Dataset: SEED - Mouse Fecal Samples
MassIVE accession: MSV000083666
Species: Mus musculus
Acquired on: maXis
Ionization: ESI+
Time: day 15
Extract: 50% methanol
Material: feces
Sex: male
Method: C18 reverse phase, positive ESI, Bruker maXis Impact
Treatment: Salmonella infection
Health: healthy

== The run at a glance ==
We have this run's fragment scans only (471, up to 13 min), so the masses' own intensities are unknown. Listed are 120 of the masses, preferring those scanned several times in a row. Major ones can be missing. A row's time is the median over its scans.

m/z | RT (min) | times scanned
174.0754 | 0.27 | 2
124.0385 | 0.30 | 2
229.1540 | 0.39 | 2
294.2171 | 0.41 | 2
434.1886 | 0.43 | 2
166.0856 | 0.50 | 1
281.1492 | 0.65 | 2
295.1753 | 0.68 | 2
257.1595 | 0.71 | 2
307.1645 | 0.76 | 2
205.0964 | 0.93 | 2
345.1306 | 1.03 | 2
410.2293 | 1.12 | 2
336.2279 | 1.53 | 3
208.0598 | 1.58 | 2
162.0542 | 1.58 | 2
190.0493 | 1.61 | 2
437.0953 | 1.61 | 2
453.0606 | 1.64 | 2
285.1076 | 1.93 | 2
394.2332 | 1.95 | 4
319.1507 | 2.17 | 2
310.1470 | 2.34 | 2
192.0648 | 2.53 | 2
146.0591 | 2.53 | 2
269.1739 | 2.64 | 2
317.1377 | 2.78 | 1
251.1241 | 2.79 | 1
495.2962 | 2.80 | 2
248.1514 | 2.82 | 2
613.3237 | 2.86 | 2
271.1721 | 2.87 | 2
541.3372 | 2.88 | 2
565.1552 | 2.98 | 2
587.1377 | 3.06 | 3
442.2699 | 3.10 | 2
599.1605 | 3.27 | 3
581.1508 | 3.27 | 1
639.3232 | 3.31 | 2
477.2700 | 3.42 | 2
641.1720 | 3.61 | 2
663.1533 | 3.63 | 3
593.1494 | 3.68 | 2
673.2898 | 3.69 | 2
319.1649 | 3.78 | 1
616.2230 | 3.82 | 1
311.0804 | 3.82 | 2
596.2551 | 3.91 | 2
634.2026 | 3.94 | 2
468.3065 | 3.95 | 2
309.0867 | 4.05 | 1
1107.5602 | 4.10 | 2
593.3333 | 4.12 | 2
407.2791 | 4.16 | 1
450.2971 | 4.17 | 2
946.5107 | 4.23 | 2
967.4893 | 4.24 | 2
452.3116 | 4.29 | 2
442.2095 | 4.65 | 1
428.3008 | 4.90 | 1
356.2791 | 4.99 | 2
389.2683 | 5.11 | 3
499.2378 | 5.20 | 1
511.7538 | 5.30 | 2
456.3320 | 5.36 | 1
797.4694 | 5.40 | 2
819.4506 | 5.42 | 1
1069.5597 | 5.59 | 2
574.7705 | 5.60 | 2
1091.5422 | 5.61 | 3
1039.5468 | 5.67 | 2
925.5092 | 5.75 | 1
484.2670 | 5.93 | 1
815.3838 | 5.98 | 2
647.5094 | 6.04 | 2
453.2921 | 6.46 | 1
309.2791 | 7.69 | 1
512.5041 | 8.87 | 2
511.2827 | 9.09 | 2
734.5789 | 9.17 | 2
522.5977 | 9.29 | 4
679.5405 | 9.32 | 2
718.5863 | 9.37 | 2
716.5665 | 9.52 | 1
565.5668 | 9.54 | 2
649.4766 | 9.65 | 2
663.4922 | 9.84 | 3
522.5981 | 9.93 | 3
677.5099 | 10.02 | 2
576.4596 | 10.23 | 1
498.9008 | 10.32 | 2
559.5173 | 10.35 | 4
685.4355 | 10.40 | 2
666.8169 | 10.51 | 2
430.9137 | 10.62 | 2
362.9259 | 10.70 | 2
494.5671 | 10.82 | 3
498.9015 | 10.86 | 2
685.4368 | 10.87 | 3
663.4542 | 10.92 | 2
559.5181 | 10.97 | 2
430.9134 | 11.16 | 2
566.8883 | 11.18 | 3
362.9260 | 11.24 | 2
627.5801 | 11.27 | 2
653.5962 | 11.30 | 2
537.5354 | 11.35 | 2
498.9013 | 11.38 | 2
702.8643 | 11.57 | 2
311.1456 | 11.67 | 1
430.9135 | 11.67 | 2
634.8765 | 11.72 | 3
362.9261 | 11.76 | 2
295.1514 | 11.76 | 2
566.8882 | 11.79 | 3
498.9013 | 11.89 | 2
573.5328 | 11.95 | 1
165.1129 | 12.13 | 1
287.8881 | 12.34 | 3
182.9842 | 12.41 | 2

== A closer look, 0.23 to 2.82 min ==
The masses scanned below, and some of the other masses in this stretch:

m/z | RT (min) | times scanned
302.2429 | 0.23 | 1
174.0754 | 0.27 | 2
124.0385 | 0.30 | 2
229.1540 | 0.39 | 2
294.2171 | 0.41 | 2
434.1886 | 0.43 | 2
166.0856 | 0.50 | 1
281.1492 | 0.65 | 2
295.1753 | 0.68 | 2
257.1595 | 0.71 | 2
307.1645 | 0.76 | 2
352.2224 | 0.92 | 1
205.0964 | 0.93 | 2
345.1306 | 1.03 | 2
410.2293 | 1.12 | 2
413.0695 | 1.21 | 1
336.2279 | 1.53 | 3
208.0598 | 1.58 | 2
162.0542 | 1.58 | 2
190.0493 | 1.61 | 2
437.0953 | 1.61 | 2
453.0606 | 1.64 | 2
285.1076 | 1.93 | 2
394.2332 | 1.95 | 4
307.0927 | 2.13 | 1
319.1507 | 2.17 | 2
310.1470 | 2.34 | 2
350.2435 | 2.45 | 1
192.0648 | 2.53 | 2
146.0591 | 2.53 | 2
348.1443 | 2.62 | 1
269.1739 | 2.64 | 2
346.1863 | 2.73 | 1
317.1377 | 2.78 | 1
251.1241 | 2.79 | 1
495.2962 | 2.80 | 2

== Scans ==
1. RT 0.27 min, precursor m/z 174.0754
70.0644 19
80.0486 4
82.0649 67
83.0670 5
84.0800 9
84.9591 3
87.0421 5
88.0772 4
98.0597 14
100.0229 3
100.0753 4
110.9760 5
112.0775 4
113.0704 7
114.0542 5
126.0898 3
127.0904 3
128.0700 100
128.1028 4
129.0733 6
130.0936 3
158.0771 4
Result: Likely formula C7H11NO4 ([M+H]+, ion C7H12NO4+). Class: Carboxylic acids and derivatives.
Peak formulas, by exact mass:
- 128.0700 C6H10NO2+ (CH2O2 lost)
- 114.0542 C5H8NO2+ (C2H4O2 lost)
- 98.0597 C5H8NO+ (C2H4O3 lost)
- 84.0800 C5H10N+ (C2H2O4 lost)
- 82.0649 C5H8N+ (C2H4O4 lost)
- 80.0486 C5H6N+ (C2H6O4 lost)
- 70.0644 C4H8N+

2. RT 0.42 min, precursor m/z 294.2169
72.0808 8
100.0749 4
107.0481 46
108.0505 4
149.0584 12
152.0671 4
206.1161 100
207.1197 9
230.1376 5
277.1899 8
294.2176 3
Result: The ion is C16H28N3O2+. Class: Phenols.
Peak formulas, by exact mass:
- 294.2176 C16H28N3O2+ precursor
- 277.1899 C16H25N2O2+ (NH3 lost)
- 206.1161 C12H16NO2+ (C4H12N2 lost)
- 149.0584 C9H9O2+
- 107.0481 C7H7O+
- 100.0749 C5H10NO+
- 72.0808 C4H10N+

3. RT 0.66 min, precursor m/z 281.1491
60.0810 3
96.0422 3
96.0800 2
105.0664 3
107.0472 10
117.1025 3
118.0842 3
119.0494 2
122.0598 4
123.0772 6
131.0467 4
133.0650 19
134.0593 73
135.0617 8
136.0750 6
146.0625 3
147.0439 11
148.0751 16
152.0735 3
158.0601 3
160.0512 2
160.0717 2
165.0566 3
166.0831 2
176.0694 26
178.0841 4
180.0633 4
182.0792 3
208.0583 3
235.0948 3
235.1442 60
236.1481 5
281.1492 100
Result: Tentative composition C14H21N2O4+. Class: Carboxylic acids and derivatives.
Candidates for C14H20N2O4 [M+H]+, with the chance of each:
- 17% CCC(C)C(N=Cc1c(CO)cnc(C)c1O)C(=O)O
- 3% Val-Tyr, CC(C)C(N)C(=O)NC(Cc1ccc(O)cc1)C(=O)O
- 80% something else
Peak formulas, by exact mass:
- 281.1492 C14H21N2O4+ precursor
- 235.1442 C13H19N2O2+ (CH2O2 lost)
- 208.0583 C10H10NO4+ (C4H11N lost)
- 182.0792 C9H12NO3+ (C5H9NO lost)
- 180.0633 C9H10NO3+
- 178.0841 C10H12NO2+
- 176.0694 C10H10NO2+
- 148.0751 C9H10NO+
- 147.0439 C9H7O2+
- 136.0750 C8H10NO+
- 134.0593 C8H8NO+
- 133.0650 C9H9O+
- 122.0598 C7H8NO+

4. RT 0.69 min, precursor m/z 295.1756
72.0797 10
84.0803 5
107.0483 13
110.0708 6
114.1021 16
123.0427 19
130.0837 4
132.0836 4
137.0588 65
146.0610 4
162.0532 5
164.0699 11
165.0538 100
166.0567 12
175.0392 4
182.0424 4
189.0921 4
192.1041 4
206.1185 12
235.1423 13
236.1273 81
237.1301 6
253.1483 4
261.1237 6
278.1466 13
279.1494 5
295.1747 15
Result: Likely formula C14H22N4O3 ([M+H]+, ion C14H23N4O3+).
Candidates for C14H22N4O3 [M+H]+, with the chance of each:
- 17% N=C(N)NCCCCNC(=O)CCc1cc(O)cc(O)c1 (in silico)
- 83% something else
Peak formulas, by exact mass:
- 295.1747 C14H23N4O3+ precursor
- 278.1466 C14H20N3O3+ (NH3 lost)
- 236.1273 C13H18NO3+ (CH5N3 lost)
- 235.1423 C13H19N2O2+ (CH4N2O lost)
- 165.0538 C9H9O3+
- 164.0699 C9H10NO2+
- 162.0532 C9H8NO2+
- 137.0588 C8H9O2+
- 123.0427 C7H7O2+
- 114.1021 C5H12N3+
- 110.0708 C5H8N3+
- 107.0483 C7H7O+
- 84.0803 C5H10N+
- 72.0797 C4H10N+

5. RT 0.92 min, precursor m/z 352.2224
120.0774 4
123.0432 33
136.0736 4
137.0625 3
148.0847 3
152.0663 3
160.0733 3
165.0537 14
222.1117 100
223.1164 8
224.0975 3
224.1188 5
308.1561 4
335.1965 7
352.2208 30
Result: Likely formula C18H29N3O4 ([M+H]+, ion C18H30N3O4+). Class: Phenols.
Candidates for C18H29N3O4 [M+H]+, with the chance of each:
- 15% CC(=O)NCCCCNCCCNC(=O)CCc1ccc(O)c(O)c1 (in silico)
- 6% CC(=O)NCCCNCCCCNC(=O)CCc1ccc(O)c(O)c1 (in silico)
- 79% something else
Peak formulas, by exact mass:
- 352.2208 C18H30N3O4+ precursor
- 335.1965 C18H27N2O4+ (NH3 lost)
- 222.1117 C12H16NO3+
- 165.0537 C9H9O3+
- 123.0432 C7H7O2+

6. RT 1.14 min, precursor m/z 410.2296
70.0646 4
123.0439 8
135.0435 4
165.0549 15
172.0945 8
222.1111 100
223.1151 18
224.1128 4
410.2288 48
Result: Formula candidates: C16H38NNaO7P+, score 0.70. Assuming C16H38NNaO7P+: assigned product ions: 172.0945 C6H15NNaO3+, 123.0439 C7H7O2+.

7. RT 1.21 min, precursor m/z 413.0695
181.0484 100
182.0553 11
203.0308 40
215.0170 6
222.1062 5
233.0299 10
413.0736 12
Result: Likely formula C15H18O12 ([M+Na]+, ion C15H18NaO12+). Class: Organooxygen compounds.
Candidates for C15H18O12 [M+Na]+, with the chance of each:
- 18% COc1cc(C(=O)OC(C(=O)O)C(O)C(O)C(O)C(=O)O)cc(OC)c1O (in silico)
- 82% something else
Peak formulas, by exact mass:
- 215.0170 C8H7O7+
- 203.0308 C9H8NaO4+
- 182.0553 C9H10O4+•
- 181.0484 C9H9O4+

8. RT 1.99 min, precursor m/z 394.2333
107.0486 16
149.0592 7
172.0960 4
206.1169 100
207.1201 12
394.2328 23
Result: Likely formula C20H31N3O5 ([M+H]+, ion C20H32N3O5+).
Candidates for C20H31N3O5 [M+H]+, with the chance of each:
- 23% O=C(O)CCC(=O)NCCCCNCCCNC(=O)CCc1ccc(O)cc1 (in silico)
- 77% something else
Peak formulas, by exact mass:
- 394.2328 C20H32N3O5+ precursor
- 206.1169 C12H16NO2+
- 172.0960 C8H14NO3+
- 149.0592 C9H9O2+
- 107.0486 C7H7O+

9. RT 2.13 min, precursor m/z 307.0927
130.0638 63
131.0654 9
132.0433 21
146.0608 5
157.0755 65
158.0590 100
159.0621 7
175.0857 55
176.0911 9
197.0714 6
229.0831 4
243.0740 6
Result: Likely formula C14H14N2O6 ([M+H]+, ion C14H15N2O6+).
Peak formulas, by exact mass:
- 243.0740 C13H11N2O3+ (CH2O2 + H2O lost)
- 175.0857 C10H11N2O+
- 158.0590 C10H8NO+
- 157.0755 C10H9N2+
- 132.0433 C8H6NO+
- 130.0638 C9H8N+

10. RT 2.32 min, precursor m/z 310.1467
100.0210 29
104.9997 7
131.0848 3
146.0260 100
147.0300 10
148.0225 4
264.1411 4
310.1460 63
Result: Level 4: C16H23NO3S | [M+H]+.
Peak formulas, by exact mass:
- 310.1460 C16H24NO3S+ precursor
- 264.1411 C15H22NOS+ (CH2O2 lost)
- 146.0260 C5H8NO2S+
- 104.9997 C3H5O2S+
- 100.0210 C4H6NS+

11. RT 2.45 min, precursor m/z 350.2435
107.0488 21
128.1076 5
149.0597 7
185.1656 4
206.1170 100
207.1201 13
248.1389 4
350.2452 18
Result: Likely formula C19H31N3O3 ([M+H]+, ion C19H32N3O3+).
Candidates for C19H31N3O3 [M+H]+, with the chance of each:
- 17% CCC(=O)NCCCCNCCCNC(=O)CCc1ccc(O)cc1 (in silico)
- 83% something else
Peak formulas, by exact mass:
- 350.2452 C19H32N3O3+ precursor
- 248.1389 C13H18N3O2+
- 206.1170 C12H16NO2+
- 149.0597 C9H9O2+
- 107.0488 C7H7O+

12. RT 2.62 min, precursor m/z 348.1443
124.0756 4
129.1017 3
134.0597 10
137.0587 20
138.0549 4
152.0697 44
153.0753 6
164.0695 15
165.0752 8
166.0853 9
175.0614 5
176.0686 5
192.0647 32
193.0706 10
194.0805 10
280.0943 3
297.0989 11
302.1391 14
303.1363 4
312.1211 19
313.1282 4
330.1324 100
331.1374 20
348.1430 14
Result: Likely formula C18H21NO6 ([M+H]+, ion C18H22NO6+).
Peak formulas, by exact mass:
- 348.1430 C18H22NO6+ precursor
- 330.1324 C18H20NO5+ (H2O lost)
- 312.1211 C18H18NO4+ (2 H2O lost)
- 302.1391 C17H20NO4+ (CH2O2 lost)
- 297.0989 C17H15NO4+•
- 194.0805 C10H12NO3+
- 192.0647 C10H10NO3+
- 176.0686 C10H10NO2+
- 166.0853 C9H12NO2+
- 165.0752 C6H13O5+
- 164.0695 C9H10NO2+
- 152.0697 C8H10NO2+
- 137.0587 C8H9O2+
- 134.0597 C8H8NO+

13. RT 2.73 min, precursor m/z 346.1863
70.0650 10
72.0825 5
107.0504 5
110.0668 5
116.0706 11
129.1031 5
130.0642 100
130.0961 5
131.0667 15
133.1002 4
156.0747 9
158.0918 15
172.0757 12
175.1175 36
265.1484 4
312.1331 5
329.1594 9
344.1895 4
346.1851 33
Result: Likely formula C17H23N5O3 ([M+H]+, ion C17H24N5O3+).
Candidates for C17H23N5O3 [M+H]+, with the chance of each:
- 17% N=C(N)NCCCC(NC(=O)CCc1c[nH]c2ccccc12)C(=O)O (in silico)
- 83% something else
Peak formulas, by exact mass:
- 346.1851 C17H24N5O3+ precursor
- 329.1594 C17H21N4O3+ (NH3 lost)
- 175.1175 C6H15N4O2+
- 172.0757 C11H10NO+
- 158.0918 C6H12N3O2+
- 133.1002 C10H13+
- 130.0961 C5H12N3O+
- 130.0642 C9H8N+
- 116.0706 C5H10NO2+
- 70.0650 C4H8N+

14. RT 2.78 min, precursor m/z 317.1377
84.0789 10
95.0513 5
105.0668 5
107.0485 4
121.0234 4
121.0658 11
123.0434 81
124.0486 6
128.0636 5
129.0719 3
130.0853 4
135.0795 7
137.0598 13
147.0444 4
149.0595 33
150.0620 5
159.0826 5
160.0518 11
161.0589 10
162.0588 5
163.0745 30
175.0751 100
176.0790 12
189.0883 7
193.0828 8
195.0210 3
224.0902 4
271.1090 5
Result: The ion is C18H21O5+.
Peak formulas, by exact mass:
- 175.0751 C11H11O2+
- 163.0745 C10H11O2+
- 161.0589 C10H9O2+
- 160.0518 C10H8O2+•
- 149.0595 C9H9O2+
- 137.0598 C8H9O2+
- 135.0795 C9H11O+
- 123.0434 C7H7O2+

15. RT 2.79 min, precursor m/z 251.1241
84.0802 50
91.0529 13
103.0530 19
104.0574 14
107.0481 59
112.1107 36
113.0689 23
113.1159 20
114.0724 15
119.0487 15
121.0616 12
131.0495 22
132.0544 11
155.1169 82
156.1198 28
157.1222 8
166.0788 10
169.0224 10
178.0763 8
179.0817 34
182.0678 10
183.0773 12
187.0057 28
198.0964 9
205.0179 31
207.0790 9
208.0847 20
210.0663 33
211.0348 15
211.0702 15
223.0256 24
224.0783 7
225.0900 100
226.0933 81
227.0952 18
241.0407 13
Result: Small ions: 112.1107 C7H14N+, 84.0802 C5H10N+. Often a marker: 84.0802 (lysine or pipecolate immonium); isomers are possible.

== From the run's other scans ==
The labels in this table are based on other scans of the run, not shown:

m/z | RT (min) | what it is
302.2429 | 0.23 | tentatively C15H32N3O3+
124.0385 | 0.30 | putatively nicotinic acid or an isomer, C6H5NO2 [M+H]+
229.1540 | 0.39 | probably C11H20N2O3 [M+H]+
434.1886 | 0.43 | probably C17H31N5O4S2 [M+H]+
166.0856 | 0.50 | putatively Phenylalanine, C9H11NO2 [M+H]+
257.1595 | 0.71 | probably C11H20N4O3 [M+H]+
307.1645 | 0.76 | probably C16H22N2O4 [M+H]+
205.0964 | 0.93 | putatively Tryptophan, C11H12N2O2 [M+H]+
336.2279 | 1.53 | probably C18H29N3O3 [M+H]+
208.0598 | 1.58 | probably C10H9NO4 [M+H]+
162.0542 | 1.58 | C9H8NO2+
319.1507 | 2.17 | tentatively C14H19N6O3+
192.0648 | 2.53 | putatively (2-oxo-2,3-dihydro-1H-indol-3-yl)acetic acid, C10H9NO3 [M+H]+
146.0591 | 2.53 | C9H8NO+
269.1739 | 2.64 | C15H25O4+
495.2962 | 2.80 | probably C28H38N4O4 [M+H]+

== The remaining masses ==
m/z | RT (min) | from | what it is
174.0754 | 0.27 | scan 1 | probably C7H11NO4 [M+H]+
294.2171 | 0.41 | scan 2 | C16H28N3O2+
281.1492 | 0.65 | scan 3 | tentatively C14H21N2O4+
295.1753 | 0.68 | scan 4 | probably C14H22N4O3 [M+H]+
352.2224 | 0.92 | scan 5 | probably C18H29N3O4 [M+H]+
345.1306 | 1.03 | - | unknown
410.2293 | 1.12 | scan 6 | unknown
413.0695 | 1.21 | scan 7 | probably C15H18O12 [M+Na]+
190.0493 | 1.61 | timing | probably [M+H-H2O]+ of the molecule that gives 208.0598 (C10H9NO4)
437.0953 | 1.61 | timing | probably [2M+Na]+ of the molecule that gives 208.0598 (C10H9NO4)
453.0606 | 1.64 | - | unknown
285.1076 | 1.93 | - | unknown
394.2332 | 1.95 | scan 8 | probably C20H31N3O5 [M+H]+
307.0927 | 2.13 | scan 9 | probably C14H14N2O6 [M+H]+
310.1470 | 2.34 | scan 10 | probably C16H23NO3S [M+H]+
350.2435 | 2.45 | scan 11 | probably C19H31N3O3 [M+H]+
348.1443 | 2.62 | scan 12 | probably C18H21NO6 [M+H]+
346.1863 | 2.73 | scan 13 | probably C17H23N5O3 [M+H]+
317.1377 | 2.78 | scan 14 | C18H21O5+
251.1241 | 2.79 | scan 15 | unknown

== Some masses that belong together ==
- At 1.58 min, 3 masses probably come from one molecule, C10H9NO4: 208.0598 [M+H]+, 190.0493 [M+H-H2O]+ and 437.0953 [2M+Na]+.